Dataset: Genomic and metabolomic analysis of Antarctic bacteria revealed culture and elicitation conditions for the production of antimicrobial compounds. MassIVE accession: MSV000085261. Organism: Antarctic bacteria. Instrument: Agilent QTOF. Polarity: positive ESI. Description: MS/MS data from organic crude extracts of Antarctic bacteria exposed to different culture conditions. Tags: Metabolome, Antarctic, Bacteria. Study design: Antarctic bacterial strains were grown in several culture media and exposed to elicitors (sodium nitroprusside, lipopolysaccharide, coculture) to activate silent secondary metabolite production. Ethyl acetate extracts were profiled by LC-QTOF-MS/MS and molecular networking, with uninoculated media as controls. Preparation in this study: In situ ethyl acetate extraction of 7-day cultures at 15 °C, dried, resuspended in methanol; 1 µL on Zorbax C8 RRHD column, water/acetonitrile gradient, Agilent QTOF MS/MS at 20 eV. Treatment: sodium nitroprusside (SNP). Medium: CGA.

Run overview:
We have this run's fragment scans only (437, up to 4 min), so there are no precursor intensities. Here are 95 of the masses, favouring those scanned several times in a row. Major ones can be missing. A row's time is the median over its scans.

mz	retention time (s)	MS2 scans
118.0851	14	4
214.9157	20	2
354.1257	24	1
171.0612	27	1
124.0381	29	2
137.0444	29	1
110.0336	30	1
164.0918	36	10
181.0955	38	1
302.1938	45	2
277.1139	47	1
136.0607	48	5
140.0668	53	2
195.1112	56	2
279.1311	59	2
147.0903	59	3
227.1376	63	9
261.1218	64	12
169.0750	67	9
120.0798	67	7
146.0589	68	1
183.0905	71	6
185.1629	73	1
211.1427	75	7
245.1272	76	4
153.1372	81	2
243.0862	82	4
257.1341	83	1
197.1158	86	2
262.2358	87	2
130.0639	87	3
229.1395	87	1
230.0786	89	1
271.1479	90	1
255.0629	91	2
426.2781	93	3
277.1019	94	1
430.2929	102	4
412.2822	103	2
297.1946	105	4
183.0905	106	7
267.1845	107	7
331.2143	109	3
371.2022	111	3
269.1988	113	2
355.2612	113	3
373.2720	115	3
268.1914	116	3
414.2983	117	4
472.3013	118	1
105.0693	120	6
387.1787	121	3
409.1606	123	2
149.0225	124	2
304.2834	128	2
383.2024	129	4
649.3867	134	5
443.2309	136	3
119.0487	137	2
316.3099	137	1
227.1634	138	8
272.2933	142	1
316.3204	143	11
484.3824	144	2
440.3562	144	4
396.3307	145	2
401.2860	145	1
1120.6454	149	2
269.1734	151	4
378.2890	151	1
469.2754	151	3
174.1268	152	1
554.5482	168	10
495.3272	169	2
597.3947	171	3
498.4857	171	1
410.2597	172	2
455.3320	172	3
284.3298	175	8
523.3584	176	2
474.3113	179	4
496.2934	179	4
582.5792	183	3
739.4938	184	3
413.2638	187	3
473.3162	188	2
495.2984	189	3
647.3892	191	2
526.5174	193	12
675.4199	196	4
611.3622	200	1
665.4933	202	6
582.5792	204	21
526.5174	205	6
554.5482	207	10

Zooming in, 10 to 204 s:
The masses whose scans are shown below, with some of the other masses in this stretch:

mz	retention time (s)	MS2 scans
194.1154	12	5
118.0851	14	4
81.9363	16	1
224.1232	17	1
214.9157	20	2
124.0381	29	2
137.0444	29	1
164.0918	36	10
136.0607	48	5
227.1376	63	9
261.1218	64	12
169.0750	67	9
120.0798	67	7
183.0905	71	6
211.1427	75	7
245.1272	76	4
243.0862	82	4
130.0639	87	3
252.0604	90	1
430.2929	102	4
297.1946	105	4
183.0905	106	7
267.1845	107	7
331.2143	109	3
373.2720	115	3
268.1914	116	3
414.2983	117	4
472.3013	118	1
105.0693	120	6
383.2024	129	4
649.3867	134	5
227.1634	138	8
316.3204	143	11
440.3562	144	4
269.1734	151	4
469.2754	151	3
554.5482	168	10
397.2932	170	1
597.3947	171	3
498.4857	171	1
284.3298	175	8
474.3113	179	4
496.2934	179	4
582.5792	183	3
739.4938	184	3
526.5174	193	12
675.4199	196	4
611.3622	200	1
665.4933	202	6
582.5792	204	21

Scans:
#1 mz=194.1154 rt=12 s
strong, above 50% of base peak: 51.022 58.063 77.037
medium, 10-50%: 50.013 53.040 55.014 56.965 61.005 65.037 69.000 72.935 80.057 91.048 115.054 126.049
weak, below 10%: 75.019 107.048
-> Ion formula probably C11H16NO2+. Confidence 0.76.
Ranked candidates for C11H15NO2 [M+H]+: 3,4-Methylenedioxy-N-methylamphetamine (MDMA), CNC(C)Cc1ccc2c(c1)OCO2: 0.14; something else: 0.86
Fragment ions: 51.022 C4H3+; 53.040 C4H5+; 58.063 C3H8N+; 65.037 C5H5+; 77.037 C6H5+; 107.048 C7H7O+ (loss of C4H9NO); 115.054 C9H7+

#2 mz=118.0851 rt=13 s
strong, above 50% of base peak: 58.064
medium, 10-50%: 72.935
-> Ion formula C5H12NO2+; adduct and structure open. Confidence 0.92.
Fragment ions: 58.064 C3H8N+ (loss of C2H4O2)

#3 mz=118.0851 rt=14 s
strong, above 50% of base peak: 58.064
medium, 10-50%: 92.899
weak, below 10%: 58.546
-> Ion formula C5H12NO2+; adduct and structure open. Confidence 0.99.
Fragment ions: 58.064 C3H8N+ (loss of C2H4O2)

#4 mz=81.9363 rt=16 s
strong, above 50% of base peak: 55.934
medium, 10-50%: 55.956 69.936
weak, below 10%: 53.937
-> Likely inorganic or metal-containing ion. Confidence 0.80.

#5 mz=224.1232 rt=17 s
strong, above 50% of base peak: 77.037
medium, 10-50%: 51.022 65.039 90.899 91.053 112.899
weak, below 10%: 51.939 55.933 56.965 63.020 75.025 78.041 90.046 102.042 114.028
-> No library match. Candidate ion formulas, none certain: C7H18N3O5+, score 0.19. Small ions: 65.039 C5H5+.

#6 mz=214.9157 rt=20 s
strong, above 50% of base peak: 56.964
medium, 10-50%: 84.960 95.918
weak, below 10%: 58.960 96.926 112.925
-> Likely inorganic or metal-containing ion. Confidence 0.80.

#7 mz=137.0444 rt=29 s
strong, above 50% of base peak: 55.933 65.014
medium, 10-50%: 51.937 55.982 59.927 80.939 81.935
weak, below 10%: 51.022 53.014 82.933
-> Ion formula probably C5H5N4O+. This scan alone may not settle the call. Some main peaks are unassigned, so the spectrum may be mixed.

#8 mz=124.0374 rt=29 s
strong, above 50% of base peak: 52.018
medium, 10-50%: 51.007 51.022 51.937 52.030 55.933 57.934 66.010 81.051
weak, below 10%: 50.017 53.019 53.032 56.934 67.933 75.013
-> C6H6NO2+; most likely C6H5NO2 as [M+H]+. No structure assigned. Confidence 0.82.
Ranked candidates for C6H5NO2 [M+H]+: Picolinic acid, O=C(O)c1ccccn1: 0.22; nicotinic acid, O=C(O)c1cccnc1: 0.16; something else: 0.62
Fragment ions: 51.022 C4H3+ (loss of C2H3NO2); 52.018 C3H2N+ (loss of C3H4O2)

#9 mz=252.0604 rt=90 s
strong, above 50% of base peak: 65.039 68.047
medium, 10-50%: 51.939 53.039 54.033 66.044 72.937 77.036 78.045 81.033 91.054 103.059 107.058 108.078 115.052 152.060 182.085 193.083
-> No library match. No confident formula. Small ions: 65.039 C5H5+, 54.033 C3H4N+, 53.039 C4H5+.

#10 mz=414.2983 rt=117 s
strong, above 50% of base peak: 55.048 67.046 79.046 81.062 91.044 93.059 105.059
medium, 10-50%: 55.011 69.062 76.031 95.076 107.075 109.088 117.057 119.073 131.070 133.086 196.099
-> Ion formula C26H40NO3+; adduct and structure open. This scan alone may not settle the call. Some main peaks are unassigned, so the spectrum may be mixed.

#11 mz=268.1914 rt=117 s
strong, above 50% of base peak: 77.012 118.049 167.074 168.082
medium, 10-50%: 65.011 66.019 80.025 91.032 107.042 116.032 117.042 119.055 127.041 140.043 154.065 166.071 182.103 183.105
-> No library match. No confident formula. Small ions: 118.049 C4H8NO3+, 116.032 C4H6NO3+.

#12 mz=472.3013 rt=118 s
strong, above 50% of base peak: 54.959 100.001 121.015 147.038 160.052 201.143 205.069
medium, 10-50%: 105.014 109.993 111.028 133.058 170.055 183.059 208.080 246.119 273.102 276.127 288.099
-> Ion formula probably C23H42N3O7+. This ion alone may not settle the call. Confidence 0.53.
Fragment ions: 100.001 C3H2NO3+; 111.028 C2H7O5+; 147.038 C4H7N2O4+; 170.055 C6H8N3O3+; 183.059 C4H11N2O6+; 205.069 C8H13O6+; 208.080 C7H14NO6+

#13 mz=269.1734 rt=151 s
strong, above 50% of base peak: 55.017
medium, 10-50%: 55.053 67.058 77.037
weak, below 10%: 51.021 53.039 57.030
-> C15H25O4+; most likely C15H24O4 as [M+H]+. No structure assigned. Confidence 0.92.
Fragment ions: 51.021 C4H3+; 53.039 C4H5+; 55.017 C3H3O+; 55.053 C4H7+; 77.037 C6H5+

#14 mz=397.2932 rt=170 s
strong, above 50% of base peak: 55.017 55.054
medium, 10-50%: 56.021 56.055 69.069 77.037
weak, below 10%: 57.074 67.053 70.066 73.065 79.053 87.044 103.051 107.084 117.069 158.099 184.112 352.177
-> Ion formula probably C23H41O5+. Confidence 0.86.
Fragment ions: 55.017 C3H3O+; 55.054 C4H7+; 67.053 C5H7+; 69.069 C5H9+; 73.065 C4H9O+; 79.053 C6H7+

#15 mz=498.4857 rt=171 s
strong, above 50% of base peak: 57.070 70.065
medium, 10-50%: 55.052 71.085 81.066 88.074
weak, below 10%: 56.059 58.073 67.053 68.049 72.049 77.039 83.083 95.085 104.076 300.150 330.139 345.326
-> Ion formula C31H64NO3+; adduct and structure open. Confidence 0.93.
Fragment ions: 55.052 C4H7+; 57.070 C4H9+; 67.053 C5H7+; 71.085 C5H11+; 77.039 C6H5+; 95.085 C7H11+

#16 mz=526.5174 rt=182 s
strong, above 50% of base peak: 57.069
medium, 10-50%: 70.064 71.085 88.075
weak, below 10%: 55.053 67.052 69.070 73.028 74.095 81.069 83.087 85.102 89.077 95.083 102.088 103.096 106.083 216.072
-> Ion formula C33H68NO3+; adduct and structure open. Confidence 0.96.
Fragment ions: 55.053 C4H7+; 57.069 C4H9+; 71.085 C5H11+; 73.028 C3H5O2+; 81.069 C6H9+; 83.087 C6H11+; 85.102 C6H13+

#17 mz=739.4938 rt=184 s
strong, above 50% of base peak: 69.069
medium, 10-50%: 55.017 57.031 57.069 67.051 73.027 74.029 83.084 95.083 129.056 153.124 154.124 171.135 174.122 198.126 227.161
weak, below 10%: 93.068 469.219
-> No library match. No confident formula. Small ions: 154.124 C9H16NO+, 83.084 C6H11+, 73.027 C3H5O2+, 69.069 C5H9+, 57.069 C4H9+, 55.017 C3H3O+.

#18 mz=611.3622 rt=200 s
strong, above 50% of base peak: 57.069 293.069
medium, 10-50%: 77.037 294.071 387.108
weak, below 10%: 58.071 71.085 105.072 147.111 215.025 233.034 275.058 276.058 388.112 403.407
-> C40H52O3P+; most likely C40H51O3P as [M+H]+. No structure assigned. Confidence 0.96. Likely class: Benzene and substituted derivatives.
Ranked candidates for C40H51O3P [M+H]+: CC(C)(C)c1ccc(OP(=O)(Oc2ccc(C(C)(C)C)cc2C(C)(C)C)c2ccc(-c3ccccc3)cc2)c(C(C)(C)C)c1: 0.07; CC(C)(C)c1ccc(OP(Oc2ccccc2-c2ccccc2)Oc2ccc(C(C)(C)C)cc2C(C)(C)C)c(C(C)(C)C)c1 (in silico): 0.05; CC(C)(C)c1ccc(OP(Oc2ccc(-c3ccccc3)cc2)Oc2ccc(C(C)(C)C)cc2C(C)(C)C)c(C(C)(C)C)c1 (in silico): 0.03; something else: 0.85
Fragment ions: 57.069 C4H9+; 77.037 C6H5+

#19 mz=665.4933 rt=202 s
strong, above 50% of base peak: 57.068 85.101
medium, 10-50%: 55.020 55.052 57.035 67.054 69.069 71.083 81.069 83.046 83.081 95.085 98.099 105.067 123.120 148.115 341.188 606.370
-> Ion formula probably C37H70NaO8+. This spectrum alone may not be enough to confirm it. Confidence 0.53.
Fragment ions: 57.068 C4H9+; 67.054 C5H7+; 69.069 C5H9+; 81.069 C6H9+; 83.046 C3H8NaO+; 85.101 C6H13+; 95.085 C7H11+

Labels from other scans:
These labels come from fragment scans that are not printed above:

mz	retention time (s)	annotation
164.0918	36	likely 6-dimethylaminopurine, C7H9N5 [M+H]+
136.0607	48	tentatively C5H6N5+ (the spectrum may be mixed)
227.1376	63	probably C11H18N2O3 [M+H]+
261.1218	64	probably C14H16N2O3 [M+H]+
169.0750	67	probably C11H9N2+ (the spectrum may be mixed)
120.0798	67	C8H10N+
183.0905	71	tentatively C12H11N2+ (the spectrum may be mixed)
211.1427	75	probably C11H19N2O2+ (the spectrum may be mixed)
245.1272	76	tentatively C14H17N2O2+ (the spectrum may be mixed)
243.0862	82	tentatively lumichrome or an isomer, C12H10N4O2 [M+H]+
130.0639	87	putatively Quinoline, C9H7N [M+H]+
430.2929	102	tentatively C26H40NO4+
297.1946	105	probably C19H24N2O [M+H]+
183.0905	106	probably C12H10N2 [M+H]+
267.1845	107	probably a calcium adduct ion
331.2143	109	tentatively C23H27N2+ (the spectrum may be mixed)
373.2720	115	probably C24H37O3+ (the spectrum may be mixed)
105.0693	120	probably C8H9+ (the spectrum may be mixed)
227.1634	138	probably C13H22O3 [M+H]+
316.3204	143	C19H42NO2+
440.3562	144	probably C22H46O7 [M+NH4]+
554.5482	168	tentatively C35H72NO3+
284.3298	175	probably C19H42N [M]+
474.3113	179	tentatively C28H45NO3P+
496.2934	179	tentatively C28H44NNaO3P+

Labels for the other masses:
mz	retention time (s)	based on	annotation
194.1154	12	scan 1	tentatively C11H16NO2+
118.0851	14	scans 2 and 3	C5H12NO2+
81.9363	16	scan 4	probably an inorganic or metal-containing ion
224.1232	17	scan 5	unlabelled
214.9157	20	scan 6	probably an inorganic or metal-containing ion
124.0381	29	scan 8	probably C6H5NO2 [M+H]+
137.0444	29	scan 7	tentatively C5H5N4O+ (the spectrum may be mixed)
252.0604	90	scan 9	unlabelled
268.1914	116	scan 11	unlabelled
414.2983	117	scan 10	probably C26H40NO3+ (the spectrum may be mixed)
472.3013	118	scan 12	tentatively C23H42N3O7+
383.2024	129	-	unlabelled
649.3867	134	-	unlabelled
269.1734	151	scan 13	probably C15H24O4 [M+H]+
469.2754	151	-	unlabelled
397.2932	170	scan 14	tentatively C23H41O5+
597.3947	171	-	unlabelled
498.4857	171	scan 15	C31H64NO3+
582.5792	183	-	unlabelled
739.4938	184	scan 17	unlabelled
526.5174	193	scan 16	C33H68NO3+
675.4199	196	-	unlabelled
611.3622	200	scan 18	probably C40H51O3P [M+H]+
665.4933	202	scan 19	tentatively C37H70NaO8+
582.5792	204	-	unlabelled